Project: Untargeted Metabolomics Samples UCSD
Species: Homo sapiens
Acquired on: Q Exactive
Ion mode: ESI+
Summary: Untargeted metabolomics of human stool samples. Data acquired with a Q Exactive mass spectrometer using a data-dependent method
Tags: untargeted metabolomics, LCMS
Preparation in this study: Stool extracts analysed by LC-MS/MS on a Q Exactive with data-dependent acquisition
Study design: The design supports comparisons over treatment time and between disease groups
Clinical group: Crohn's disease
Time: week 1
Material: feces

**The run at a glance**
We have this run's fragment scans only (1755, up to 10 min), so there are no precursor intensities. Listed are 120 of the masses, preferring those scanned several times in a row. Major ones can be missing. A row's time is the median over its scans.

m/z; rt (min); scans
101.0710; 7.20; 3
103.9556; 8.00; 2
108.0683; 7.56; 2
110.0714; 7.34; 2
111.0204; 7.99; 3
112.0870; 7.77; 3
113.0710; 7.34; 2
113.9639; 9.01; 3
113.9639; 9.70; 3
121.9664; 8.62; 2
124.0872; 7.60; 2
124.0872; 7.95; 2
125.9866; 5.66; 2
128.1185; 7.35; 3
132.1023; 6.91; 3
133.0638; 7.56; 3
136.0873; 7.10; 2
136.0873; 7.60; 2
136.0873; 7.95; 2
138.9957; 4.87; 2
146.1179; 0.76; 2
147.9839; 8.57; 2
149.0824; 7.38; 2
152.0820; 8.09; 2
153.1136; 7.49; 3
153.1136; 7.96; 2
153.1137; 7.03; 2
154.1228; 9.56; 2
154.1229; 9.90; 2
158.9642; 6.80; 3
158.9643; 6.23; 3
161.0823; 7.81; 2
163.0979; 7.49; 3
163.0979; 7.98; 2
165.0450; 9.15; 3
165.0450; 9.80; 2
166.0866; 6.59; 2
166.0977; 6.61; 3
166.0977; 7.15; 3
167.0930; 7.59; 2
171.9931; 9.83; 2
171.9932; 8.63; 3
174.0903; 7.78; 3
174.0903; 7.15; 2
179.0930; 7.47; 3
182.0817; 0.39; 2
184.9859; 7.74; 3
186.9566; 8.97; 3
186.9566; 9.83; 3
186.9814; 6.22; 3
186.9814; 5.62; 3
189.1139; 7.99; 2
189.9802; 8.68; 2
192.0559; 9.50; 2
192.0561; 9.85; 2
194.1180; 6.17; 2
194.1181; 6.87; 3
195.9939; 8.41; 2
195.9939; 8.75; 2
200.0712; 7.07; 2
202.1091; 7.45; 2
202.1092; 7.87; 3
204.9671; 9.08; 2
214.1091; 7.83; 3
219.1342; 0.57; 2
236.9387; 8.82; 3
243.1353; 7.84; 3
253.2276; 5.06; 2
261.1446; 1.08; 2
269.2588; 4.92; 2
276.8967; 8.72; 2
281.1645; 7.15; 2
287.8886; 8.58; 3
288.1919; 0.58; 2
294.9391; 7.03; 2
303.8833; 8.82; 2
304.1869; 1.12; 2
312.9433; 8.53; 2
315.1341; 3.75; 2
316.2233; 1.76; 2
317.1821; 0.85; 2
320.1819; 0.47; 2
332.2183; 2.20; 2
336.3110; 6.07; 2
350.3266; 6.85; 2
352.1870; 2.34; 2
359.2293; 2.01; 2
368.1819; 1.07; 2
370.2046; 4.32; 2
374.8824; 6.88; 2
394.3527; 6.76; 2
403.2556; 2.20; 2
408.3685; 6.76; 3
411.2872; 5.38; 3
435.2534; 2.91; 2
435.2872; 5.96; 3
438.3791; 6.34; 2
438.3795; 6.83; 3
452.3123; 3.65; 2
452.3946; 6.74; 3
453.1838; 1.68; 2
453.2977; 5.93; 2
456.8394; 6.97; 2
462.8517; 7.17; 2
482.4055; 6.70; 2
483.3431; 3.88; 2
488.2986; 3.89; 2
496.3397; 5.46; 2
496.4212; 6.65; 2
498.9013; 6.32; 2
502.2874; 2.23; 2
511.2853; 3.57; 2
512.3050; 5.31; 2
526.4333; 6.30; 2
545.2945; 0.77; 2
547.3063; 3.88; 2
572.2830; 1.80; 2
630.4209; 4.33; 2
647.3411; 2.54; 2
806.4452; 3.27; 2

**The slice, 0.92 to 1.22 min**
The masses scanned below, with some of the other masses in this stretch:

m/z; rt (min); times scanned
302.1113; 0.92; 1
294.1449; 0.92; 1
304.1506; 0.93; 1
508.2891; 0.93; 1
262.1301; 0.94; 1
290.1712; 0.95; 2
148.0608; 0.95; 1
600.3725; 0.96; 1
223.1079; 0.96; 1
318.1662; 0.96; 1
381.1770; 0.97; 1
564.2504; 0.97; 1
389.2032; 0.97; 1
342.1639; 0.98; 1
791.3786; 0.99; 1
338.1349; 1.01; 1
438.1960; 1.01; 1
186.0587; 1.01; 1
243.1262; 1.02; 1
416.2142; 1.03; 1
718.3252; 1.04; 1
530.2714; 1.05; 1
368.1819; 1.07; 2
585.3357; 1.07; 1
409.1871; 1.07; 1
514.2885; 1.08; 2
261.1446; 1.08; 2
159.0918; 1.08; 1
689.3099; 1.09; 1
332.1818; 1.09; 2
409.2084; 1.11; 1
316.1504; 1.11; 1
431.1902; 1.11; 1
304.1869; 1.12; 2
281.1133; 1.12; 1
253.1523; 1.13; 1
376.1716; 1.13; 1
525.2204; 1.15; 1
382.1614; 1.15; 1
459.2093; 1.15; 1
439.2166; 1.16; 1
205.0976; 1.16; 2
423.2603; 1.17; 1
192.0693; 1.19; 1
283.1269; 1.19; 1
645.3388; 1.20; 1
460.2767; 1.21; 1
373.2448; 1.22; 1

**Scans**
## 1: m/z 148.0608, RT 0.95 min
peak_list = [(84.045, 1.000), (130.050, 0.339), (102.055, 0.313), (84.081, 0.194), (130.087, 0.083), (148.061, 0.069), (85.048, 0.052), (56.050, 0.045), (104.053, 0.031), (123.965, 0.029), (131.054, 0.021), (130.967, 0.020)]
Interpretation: glutamic acid, C5H9NO4, [M+H]+, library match (level 2). SMILES NC(CCC(=O)O)C(=O)O.
Annotated peaks: 56.050 = C3H6N+ loss of C2H4O4; 84.045 = C4H6NO+ loss of CH2O2 + H2O; 102.055 = C4H8NO2+ loss of CH2O2; 130.050 = C5H8NO3+ loss of H2O; 148.061 = C5H10NO4+ (precursor)

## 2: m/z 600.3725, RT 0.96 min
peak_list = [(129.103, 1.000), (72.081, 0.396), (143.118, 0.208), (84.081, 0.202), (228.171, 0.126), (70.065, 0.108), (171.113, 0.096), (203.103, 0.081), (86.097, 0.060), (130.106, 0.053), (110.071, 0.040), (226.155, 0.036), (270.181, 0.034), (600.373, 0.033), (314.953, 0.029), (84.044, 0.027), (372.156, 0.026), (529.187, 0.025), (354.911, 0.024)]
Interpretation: Ion formula probably C27H50N7O8+. This spectrum alone may not be enough to confirm it.
Annotated peaks: 70.065 = C4H8N+; 72.081 = C4H10N+; 84.081 = C5H10N+; 86.097 = C5H12N+; 110.071 = C5H8N3+; 129.103 = C6H13N2O+; 143.118 = C7H15N2O+; 171.113 = C8H15N2O2+; 203.103 = C8H15N2O4+; 228.171 = C11H22N3O2+; 600.373 = C27H50N7O8+ (precursor)

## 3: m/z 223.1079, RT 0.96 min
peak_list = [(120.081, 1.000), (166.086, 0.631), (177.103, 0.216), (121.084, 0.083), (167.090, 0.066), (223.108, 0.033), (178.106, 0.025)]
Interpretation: Putatively Glycyl-L-phenylalanine (C11H14N2O3, [M+H]+): C(=O)(O)C(Cc1ccccc1)NC(=O)CN.
Annotated peaks: 120.081 = C8H10N+ phenylalanine immonium; 166.086 = C9H12NO2+ from *NC(Cc1ccccc1)C(=O)O; 177.103 = C10H13N2O+ loss of CH2O2; 223.108 = C11H15N2O3+ (precursor)

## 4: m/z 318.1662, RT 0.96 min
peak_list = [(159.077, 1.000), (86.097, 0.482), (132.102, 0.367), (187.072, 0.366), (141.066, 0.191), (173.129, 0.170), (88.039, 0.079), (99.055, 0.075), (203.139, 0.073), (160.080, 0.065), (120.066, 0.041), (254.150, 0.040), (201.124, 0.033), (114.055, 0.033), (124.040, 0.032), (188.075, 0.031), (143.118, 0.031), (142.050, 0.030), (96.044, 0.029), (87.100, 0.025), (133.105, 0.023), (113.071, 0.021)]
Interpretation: C13H24N3O6+; most likely C13H23N3O6 as [M+H]+. No structure assigned.
Annotated peaks: 86.097 = C5H12N+; 88.039 = C3H6NO2+; 99.055 = C4H7N2O+; 120.066 = C4H10NO3+; 132.102 = C6H14NO2+; 141.066 = C6H9N2O2+; 159.077 = C6H11N2O3+; 173.129 = C8H17N2O2+; 187.072 = C7H11N2O4+; 203.139 = C9H19N2O3+

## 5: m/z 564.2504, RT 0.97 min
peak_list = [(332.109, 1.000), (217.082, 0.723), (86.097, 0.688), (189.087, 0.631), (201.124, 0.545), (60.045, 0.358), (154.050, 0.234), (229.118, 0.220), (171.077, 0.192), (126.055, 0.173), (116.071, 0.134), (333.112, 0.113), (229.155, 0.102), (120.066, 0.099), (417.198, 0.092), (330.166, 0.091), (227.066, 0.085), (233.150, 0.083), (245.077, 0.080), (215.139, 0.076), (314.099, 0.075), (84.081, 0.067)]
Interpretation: Fragments with one fitting formula: 171.077 C7H11N2O3+, 154.050 C7H8NO3+, 126.055 C6H8NO2+, 120.066 C4H10NO3+, 116.071 C5H10NO2+, 86.097 C5H12N+, 84.081 C5H10N+, 60.045 C2H6NO+. Often a marker: 86.097 (leucine or isoleucine immonium); isomers are possible.

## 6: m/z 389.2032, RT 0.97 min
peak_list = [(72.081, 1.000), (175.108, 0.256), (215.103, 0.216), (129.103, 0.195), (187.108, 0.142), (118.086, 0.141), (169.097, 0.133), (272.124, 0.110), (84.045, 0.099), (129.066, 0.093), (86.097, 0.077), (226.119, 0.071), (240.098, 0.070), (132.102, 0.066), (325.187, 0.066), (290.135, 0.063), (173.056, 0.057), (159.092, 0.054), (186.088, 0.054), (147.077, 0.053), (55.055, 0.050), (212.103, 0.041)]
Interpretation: C16H29N4O7+; most likely C16H28N4O7 as [M+H]+. No structure assigned.
Annotated peaks: 55.055 = C4H7+; 72.081 = C4H10N+; 84.045 = C4H6NO+; 86.097 = C5H12N+; 118.086 = C5H12NO2+; 129.066 = C5H9N2O2+; 129.103 = C6H13N2O+; 132.102 = C6H14NO2+; 147.077 = C5H11N2O3+; 159.092 = C10H11N2+; 169.097 = C8H13N2O2+; 173.056 = C6H9N2O4+; 175.108 = C7H15N2O3+; 186.088 = C7H12N3O3+; 187.108 = C8H15N2O3+; 212.103 = C9H14N3O3+; 215.103 = C9H15N2O4+; 226.119 = C10H16N3O3+; 240.098 = C10H14N3O4+; 272.124 = C11H18N3O5+; 290.135 = C11H20N3O6+ loss of C5H9NO; 325.187 = C15H25N4O4+ loss of CH2O2 + H2O
Possible structures for C16H28N4O7 [M+H]+ (probability): CC(C)C(N)C(=O)NC(CC(=O)O)C(=O)NCC(=O)NC(C(=O)O)C(C)C (in silico) 0.15; none of these 0.85

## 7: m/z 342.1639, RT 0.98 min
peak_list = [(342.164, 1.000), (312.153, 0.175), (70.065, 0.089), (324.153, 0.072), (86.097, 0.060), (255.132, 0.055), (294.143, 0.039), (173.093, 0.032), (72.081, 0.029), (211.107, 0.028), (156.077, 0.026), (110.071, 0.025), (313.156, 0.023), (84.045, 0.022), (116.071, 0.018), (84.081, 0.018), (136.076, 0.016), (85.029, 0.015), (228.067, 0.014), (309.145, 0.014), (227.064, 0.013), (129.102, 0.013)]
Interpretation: C13H25N3NaO6+; most likely C13H25N3O6 as [M+Na]+. No structure assigned.
Annotated peaks: 70.065 = C4H8N+; 72.081 = C4H10N+; 84.045 = C4H6NO+; 84.081 = C5H10N+; 85.029 = C4H5O2+; 86.097 = C5H12N+; 110.071 = C5H8N3+; 116.071 = C5H10NO2+; 129.102 = C6H13N2O+; 136.076 = C8H10NO+; 156.077 = C6H10N3O2+; 173.093 = C7H13N2O3+; 211.107 = C8H16N2NaO3+; 227.064 = C7H12N2NaO5+; 255.132 = C10H20N2NaO4+ loss of C3H5NO2; 294.143 = C12H21N3NaO4+ loss of CH4O2; 312.153 = C12H23N3NaO5+ loss of CH2O; 324.153 = C13H23N3NaO5+ loss of H2O; 342.164 = C13H25N3NaO6+ (precursor)

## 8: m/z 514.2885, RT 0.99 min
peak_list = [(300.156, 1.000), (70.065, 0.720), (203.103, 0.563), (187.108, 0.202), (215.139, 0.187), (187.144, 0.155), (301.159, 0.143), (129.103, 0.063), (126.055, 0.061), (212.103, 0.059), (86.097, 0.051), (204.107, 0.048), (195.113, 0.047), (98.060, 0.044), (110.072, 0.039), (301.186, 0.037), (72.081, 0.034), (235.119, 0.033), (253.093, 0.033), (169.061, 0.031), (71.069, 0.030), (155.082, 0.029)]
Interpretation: Fragments with one fitting formula: 129.103 C6H13N2O+, 126.055 C6H8NO2+, 86.097 C5H12N+, 70.065 C4H8N+. Often a marker: 70.065 (proline immonium); isomers are possible.

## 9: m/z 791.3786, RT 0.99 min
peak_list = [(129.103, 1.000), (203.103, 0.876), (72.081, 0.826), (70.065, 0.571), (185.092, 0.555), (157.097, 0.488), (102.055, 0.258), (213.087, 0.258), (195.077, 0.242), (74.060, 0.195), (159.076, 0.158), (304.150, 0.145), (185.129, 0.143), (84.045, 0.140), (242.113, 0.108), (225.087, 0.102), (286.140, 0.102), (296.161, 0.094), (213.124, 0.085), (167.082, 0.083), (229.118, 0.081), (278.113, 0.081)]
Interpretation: Fragments with one fitting formula: 167.082 C8H11N2O2+, 159.076 C6H11N2O3+, 157.097 C7H13N2O2+, 129.103 C6H13N2O+, 102.055 C4H8NO2+, 84.045 C4H6NO+, 74.060 C3H8NO+, 72.081 C4H10N+, 70.065 C4H8N+. Often a marker: 70.065 (proline immonium); isomers are possible.

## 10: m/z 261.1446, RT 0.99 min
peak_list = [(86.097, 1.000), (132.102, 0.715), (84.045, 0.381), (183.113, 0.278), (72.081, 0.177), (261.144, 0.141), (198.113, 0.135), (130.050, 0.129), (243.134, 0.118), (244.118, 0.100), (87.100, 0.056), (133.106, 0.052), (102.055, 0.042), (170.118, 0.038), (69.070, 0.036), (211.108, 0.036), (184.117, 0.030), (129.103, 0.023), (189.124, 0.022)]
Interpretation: [M+H]+ of C11H20N2O5. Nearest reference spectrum gamma-Glutamylleucine, CC(C)CC(N=C(O)CCC(N)C(=O)O)C(=O)O; the fit is partial, so an isomer is as likely.
Annotated peaks: 84.045 = C4H6NO+; 86.097 = C5H12N+; 102.055 = C4H8NO2+; 130.050 = C5H8NO3+; 132.102 = C6H14NO2+; 170.118 = C9H16NO2+ loss of C2H5NO3; 198.113 = C10H16NO3+ loss of CH5NO2; 243.134 = C11H19N2O4+ loss of H2O; 244.118 = C11H18NO5+ loss of NH3; 261.144 = C11H21N2O5+ (precursor)

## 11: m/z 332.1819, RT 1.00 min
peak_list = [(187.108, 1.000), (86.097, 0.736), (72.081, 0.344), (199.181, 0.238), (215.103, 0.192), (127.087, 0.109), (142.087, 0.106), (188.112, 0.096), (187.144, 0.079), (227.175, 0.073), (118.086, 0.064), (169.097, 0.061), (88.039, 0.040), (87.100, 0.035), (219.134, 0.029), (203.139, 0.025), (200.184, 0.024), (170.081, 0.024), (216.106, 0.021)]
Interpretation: [M+H]+ of C14H25N3O6; a weak lead is Asp-Val-Val, CC(C)C(NC(=O)C(NC(=O)C(N)CC(=O)O)C(C)C)C(=O)O or something close to it.
Annotated peaks: 72.081 = C4H10N+; 86.097 = C5H12N+; 88.039 = C3H6NO2+; 118.086 = C5H12NO2+; 127.087 = C6H11N2O+; 142.087 = C7H12NO2+; 169.097 = C8H13N2O2+; 187.108 = C8H15N2O3+; 187.144 = C9H19N2O2+; 199.181 = C11H23N2O+; 215.103 = C9H15N2O4+; 227.175 = C12H23N2O2+

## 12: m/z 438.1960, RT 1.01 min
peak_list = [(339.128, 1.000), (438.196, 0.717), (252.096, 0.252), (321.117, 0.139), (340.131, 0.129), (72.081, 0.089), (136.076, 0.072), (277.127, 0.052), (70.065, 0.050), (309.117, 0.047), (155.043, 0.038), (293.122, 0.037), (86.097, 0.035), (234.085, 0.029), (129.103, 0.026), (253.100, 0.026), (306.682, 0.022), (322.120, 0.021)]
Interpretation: Ion formula probably C17H29N5NaO7+.
Annotated peaks: 70.065 = C4H8N+; 72.081 = C4H10N+; 136.076 = C8H10NO+; 252.096 = C9H15N3NaO4+; 309.117 = C11H18N4NaO5+; 321.117 = C12H18N4NaO5+; 339.128 = C12H20N4NaO6+ loss of C5H9NO; 438.196 = C17H29N5NaO7+ (precursor)

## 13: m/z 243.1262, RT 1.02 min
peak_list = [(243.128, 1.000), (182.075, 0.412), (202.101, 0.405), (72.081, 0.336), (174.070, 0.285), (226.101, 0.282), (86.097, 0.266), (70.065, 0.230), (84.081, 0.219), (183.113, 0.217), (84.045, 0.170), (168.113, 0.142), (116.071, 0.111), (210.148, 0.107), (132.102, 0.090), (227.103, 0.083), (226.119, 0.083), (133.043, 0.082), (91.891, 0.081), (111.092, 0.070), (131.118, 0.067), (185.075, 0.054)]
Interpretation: Precursor loses NH3 to 226.101. Fragments with one fitting formula: 168.113 C8H14N3O+, 131.118 C6H15N2O+, 111.092 C6H11N2+, 86.097 C5H12N+, 84.081 C5H10N+, 84.045 C4H6NO+, 72.081 C4H10N+, 70.065 C4H8N+. Often a marker: 86.097 (leucine or isoleucine immonium), 84.081 (lysine or pipecolate immonium), 84.045 (glutamate or glutamine fragment); isomers are possible.

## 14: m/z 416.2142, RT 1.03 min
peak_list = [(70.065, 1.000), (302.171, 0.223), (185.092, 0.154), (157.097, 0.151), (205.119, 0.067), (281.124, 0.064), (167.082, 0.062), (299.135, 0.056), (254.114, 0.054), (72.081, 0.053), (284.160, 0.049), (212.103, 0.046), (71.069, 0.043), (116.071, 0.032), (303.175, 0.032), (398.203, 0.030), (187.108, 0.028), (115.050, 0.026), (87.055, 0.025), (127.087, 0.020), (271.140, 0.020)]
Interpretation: C17H30N5O7+; most likely C17H29N5O7 as [M+H]+. No structure assigned. Class: Polypeptides.
Annotated peaks: 70.065 = C4H8N+; 72.081 = C4H10N+; 157.097 = C7H13N2O2+; 167.082 = C8H11N2O2+; 185.092 = C8H13N2O3+; 205.119 = C8H17N2O4+; 212.103 = C9H14N3O3+; 254.114 = C11H16N3O4+; 281.124 = C12H17N4O4+; 284.160 = C13H22N3O4+; 299.135 = C12H19N4O5+; 302.171 = C13H24N3O5+

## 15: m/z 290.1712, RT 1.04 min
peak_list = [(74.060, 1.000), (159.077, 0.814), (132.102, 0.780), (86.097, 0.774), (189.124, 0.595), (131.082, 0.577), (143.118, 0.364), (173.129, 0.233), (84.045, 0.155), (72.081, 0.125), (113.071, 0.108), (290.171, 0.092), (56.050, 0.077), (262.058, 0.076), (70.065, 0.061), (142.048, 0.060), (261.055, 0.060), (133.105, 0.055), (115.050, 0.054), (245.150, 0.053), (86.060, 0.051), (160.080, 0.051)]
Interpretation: C12H24N3O5+; most likely C12H23N3O5 as [M+H]+. No structure assigned.
Annotated peaks: 56.050 = C3H6N+; 70.065 = C4H8N+; 72.081 = C4H10N+; 74.060 = C3H8NO+; 84.045 = C4H6NO+; 86.060 = C4H8NO+; 86.097 = C5H12N+; 113.071 = C5H9N2O+; 115.050 = C4H7N2O2+; 131.082 = C5H11N2O2+; 132.102 = C6H14NO2+; 143.118 = C7H15N2O+; 159.077 = C6H11N2O3+; 173.129 = C8H17N2O2+; 189.124 = C8H17N2O3+; 245.150 = C11H21N2O4+ loss of CH3NO; 290.171 = C12H24N3O5+ (precursor)
Possible structures for C12H23N3O5 [M+H]+ (probability): Thr-Gly-Leu, CC(C)CC(NC(=O)CNC(=O)C(N)C(C)O)C(=O)O 0.29; Thr-Gly-Ile, CCC(C)C(NC(=O)CNC(=O)C(N)C(C)O)C(=O)O 0.13; none of these 0.58

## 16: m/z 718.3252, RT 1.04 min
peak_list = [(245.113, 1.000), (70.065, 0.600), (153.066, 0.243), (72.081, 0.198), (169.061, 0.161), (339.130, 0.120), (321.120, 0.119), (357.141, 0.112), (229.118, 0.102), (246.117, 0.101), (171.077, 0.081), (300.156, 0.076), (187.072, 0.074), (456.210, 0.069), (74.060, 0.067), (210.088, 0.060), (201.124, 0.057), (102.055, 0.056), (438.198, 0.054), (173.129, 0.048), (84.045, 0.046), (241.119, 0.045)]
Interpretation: Fragments with one fitting formula: 171.077 C7H11N2O3+, 169.061 C7H9N2O3+, 153.066 C7H9N2O2+, 102.055 C4H8NO2+, 74.060 C3H8NO+, 72.081 C4H10N+, 70.065 C4H8N+. Often a marker: 70.065 (proline immonium); isomers are possible.

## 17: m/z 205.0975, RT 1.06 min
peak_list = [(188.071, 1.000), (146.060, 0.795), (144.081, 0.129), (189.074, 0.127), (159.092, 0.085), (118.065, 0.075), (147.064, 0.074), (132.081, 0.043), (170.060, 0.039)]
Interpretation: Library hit: Tryptophan; C11H12N2O2; [M+H]+; NC(Cc1c[nH]c2ccccc12)C(=O)O. Could also be O=C(O)CNCc1c[nH]c2ccccc12.
Annotated peaks: 118.065 = C8H8N+ loss of C3H5NO2; 132.081 = C9H10N+ loss of C2H3NO2; 144.081 = C10H10N+ loss of CH3NO2; 146.060 = C9H8NO+ loss of C2H5NO; 159.092 = C10H11N2+ loss of CH2O2; 170.060 = C11H8NO+ loss of H2O + NH3; 188.071 = C11H10NO2+ loss of NH3

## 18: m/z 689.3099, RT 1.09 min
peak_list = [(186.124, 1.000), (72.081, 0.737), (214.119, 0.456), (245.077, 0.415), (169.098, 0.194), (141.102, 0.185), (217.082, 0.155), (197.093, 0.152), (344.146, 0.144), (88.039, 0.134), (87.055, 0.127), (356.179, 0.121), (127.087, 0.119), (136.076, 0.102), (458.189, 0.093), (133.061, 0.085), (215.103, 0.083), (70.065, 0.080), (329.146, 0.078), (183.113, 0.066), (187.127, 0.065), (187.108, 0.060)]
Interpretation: Ranked ion formulas (unconfirmed): C26H49N4O17+ 0.53. If C26H49N4O17+: assigned product ions: 458.189 C17H32NO13+, 344.146 C14H22N3O7+, 329.146 C13H21N4O6+, 245.077 C9H13N2O6+, 217.082 C8H13N2O5+, 215.103 C9H15N2O4+, 214.119 C9H16N3O3+, 197.093 C9H13N2O3+, 187.108 C8H15N2O3+, 186.124 C8H16N3O2+, 183.113 C9H15N2O2+, 169.098 C8H13N2O2+, 141.102 C7H13N2O+, 136.076 C8H10NO+, 133.061 C4H9N2O3+, 127.087 C6H11N2O+, 88.039 C3H6NO2+, 87.055 C3H7N2O+, 72.081 C4H10N+, 70.065 C4H8N+.

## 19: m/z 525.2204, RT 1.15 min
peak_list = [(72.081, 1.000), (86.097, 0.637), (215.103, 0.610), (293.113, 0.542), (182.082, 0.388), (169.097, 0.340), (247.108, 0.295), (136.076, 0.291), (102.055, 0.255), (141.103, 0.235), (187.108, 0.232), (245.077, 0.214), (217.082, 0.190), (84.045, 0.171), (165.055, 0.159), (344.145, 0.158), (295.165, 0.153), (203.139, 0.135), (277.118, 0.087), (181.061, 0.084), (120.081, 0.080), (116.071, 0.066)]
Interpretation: Fragments with one fitting formula: 169.097 C8H13N2O2+, 141.103 C7H13N2O+, 136.076 C8H10NO+, 120.081 C8H10N+, 116.071 C5H10NO2+, 102.055 C4H8NO2+, 86.097 C5H12N+, 84.045 C4H6NO+, 72.081 C4H10N+. Often a marker: 136.076 (tyrosine immonium), 86.097 (leucine or isoleucine immonium), 84.045 (glutamate or glutamine fragment); isomers are possible.

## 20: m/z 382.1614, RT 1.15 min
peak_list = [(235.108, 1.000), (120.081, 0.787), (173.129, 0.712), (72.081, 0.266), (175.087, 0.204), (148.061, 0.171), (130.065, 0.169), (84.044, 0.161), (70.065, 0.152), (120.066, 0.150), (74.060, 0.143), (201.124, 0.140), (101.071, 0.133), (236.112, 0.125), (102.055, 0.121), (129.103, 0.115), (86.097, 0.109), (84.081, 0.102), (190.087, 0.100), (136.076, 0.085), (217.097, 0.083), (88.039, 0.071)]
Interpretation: [M+H]+ of C17H23N3O7; a weak lead is Asp-Phe-Thr, CC(O)C(NC(=O)C(Cc1ccccc1)NC(=O)C(N)CC(=O)O)C(=O)O or something close to it. Class: Polypeptides.
Annotated peaks: 70.065 = C4H8N+; 72.081 = C4H10N+; 74.060 = C3H8NO+; 84.044 = C4H6NO+; 84.081 = C5H10N+; 86.097 = C5H12N+; 88.039 = C3H6NO2+; 101.071 = C4H9N2O+; 102.055 = C4H8NO2+; 120.066 = C4H10NO3+; 120.081 = C8H10N+; 129.103 = C6H13N2O+; 130.065 = C9H8N+; 136.076 = C8H10NO+; 148.061 = C5H10NO4+; 173.129 = C8H17N2O2+; 175.087 = C10H11N2O+; 190.087 = C11H12NO2+; 201.124 = C9H17N2O3+; 217.097 = C12H13N2O2+; 235.108 = C12H15N2O3+

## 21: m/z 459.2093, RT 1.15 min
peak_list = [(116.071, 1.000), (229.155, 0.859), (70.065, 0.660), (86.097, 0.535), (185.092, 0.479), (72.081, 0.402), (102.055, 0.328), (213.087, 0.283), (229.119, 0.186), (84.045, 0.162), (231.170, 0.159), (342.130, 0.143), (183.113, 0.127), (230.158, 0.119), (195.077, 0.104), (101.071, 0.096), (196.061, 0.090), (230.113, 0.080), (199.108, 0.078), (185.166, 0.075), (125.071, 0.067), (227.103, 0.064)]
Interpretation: C19H31N4O9+; most likely C19H30N4O9 as [M+H]+. No structure assigned. Class: Polypeptides. This scan alone may not settle the call.
Annotated peaks: 70.065 = C4H8N+; 72.081 = C4H10N+; 84.045 = C4H6NO+; 86.097 = C5H12N+; 101.071 = C4H9N2O+; 102.055 = C4H8NO2+; 116.071 = C5H10NO2+; 125.071 = C6H9N2O+; 183.113 = C9H15N2O2+; 185.092 = C8H13N2O3+; 185.166 = C10H21N2O+; 195.077 = C9H11N2O3+; 196.061 = C9H10NO4+; 199.108 = C9H15N2O3+; 213.087 = C9H13N2O4+; 227.103 = C10H15N2O4+; 229.119 = C10H17N2O4+; 229.155 = C11H21N2O3+; 230.113 = C9H16N3O4+; 231.170 = C11H23N2O3+; 342.130 = C14H20N3O7+
Possible structures for C19H30N4O9 [M+H]+ (probability): CC(C)C(NC(=O)C(CCC(=O)O)NC(=O)C1CCCN1C(=O)C(N)CC(=O)O)C(=O)O (in silico) 0.14; none of these 0.86

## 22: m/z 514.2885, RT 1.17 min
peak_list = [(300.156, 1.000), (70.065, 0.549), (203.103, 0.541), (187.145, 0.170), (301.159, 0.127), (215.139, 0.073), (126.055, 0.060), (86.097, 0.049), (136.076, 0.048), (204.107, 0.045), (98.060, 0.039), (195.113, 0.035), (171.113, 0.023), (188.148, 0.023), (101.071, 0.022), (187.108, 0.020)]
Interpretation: Fragments with one fitting formula: 126.055 C6H8NO2+, 70.065 C4H8N+. Often a marker: 70.065 (proline immonium); isomers are possible.

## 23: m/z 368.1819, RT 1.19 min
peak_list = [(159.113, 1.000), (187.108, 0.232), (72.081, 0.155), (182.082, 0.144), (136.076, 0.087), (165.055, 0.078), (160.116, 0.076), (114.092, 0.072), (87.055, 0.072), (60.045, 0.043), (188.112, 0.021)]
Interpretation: [M+H]+ of C17H25N3O6; a weak lead is Ser-Val-Tyr, CC(C)C(NC(=O)C(N)CO)C(=O)NC(Cc1ccc(O)cc1)C(=O)O or something close to it.
Annotated peaks: 60.045 = C2H6NO+; 72.081 = C4H10N+; 87.055 = C3H7N2O+; 114.092 = C6H12NO+; 136.076 = C8H10NO+; 159.113 = C7H15N2O2+; 165.055 = C9H9O3+; 182.082 = C9H12NO3+; 187.108 = C8H15N2O3+
Possible structures for C17H25N3O6 [M+H]+ (probability): Ser-Val-Tyr, CC(C)C(NC(=O)C(N)CO)C(=O)NC(Cc1ccc(O)cc1)C(=O)O 0.32; Val-Ser-Tyr, CC(C)C(N)C(=O)NC(CO)C(=O)NC(Cc1ccc(O)cc1)C(=O)O 0.09; none of these 0.59

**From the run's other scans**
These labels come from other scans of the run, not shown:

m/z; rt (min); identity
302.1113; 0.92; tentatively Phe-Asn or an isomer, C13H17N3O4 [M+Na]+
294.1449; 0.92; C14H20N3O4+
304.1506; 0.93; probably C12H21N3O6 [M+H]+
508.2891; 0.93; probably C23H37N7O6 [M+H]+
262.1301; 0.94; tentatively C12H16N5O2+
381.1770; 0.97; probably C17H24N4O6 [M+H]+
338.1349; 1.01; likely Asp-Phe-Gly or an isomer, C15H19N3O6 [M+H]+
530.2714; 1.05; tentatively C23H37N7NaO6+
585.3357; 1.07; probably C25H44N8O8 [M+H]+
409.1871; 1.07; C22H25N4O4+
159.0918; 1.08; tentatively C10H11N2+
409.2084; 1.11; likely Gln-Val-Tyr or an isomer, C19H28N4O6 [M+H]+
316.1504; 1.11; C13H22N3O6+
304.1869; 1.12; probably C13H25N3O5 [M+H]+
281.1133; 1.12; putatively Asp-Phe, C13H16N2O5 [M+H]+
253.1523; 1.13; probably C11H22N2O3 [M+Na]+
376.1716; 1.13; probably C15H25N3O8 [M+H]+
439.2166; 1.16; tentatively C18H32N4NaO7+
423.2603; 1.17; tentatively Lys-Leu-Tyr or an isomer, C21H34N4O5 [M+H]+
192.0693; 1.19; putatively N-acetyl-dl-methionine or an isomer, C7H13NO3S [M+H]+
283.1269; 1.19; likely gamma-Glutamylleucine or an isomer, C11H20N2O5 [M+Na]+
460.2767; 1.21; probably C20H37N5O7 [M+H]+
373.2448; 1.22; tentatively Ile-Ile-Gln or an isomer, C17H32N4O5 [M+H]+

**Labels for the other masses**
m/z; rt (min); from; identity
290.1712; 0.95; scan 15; probably C12H23N3O5 [M+H]+
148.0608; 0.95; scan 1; putatively glutamic acid, C5H9NO4 [M+H]+
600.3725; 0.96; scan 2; tentatively C27H50N7O8+
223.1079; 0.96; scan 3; putatively Glycyl-L-phenylalanine, C11H14N2O3 [M+H]+
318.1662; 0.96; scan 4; probably C13H23N3O6 [M+H]+
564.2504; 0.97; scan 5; unknown
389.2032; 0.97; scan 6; probably C16H28N4O7 [M+H]+
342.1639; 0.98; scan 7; probably C13H25N3O6 [M+Na]+
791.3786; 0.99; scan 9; unknown
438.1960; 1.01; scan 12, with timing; probably [M+Na]+ of the molecule that gives 416.2142 (C17H29N5O7)
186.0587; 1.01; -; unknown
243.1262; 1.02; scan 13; unknown
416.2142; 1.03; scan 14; probably C17H29N5O7 [M+H]+
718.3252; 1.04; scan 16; unknown
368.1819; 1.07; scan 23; tentatively Ser-Val-Tyr or an isomer, C17H25N3O6 [M+H]+
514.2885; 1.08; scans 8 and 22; unknown
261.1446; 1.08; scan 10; tentatively gamma-Glutamylleucine or an isomer, C11H20N2O5 [M+H]+
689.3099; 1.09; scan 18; unknown
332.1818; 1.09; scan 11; tentatively Asp-Val-Val or an isomer, C14H25N3O6 [M+H]+
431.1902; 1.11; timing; probably [M+Na]+ of the molecule that gives 409.2084 (likely Gln-Val-Tyr or an isomer)
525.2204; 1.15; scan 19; unknown
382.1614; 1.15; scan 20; tentatively Asp-Phe-Thr or an isomer, C17H23N3O7 [M+H]+
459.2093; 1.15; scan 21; probably C19H30N4O9 [M+H]+
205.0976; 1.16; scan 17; putatively Tryptophan or an isomer, C11H12N2O2 [M+H]+
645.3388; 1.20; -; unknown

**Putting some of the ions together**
- At 1.03 min, 2 masses probably come from one molecule, C17H29N5O7: 416.2142 [M+H]+ and 438.1960 [M+Na]+.
- At 1.11 min, 2 masses probably come from one molecule, likely Gln-Val-Tyr or an isomer (C19H28N4O6): 409.2084 [M+H]+ and 431.1902 [M+Na]+.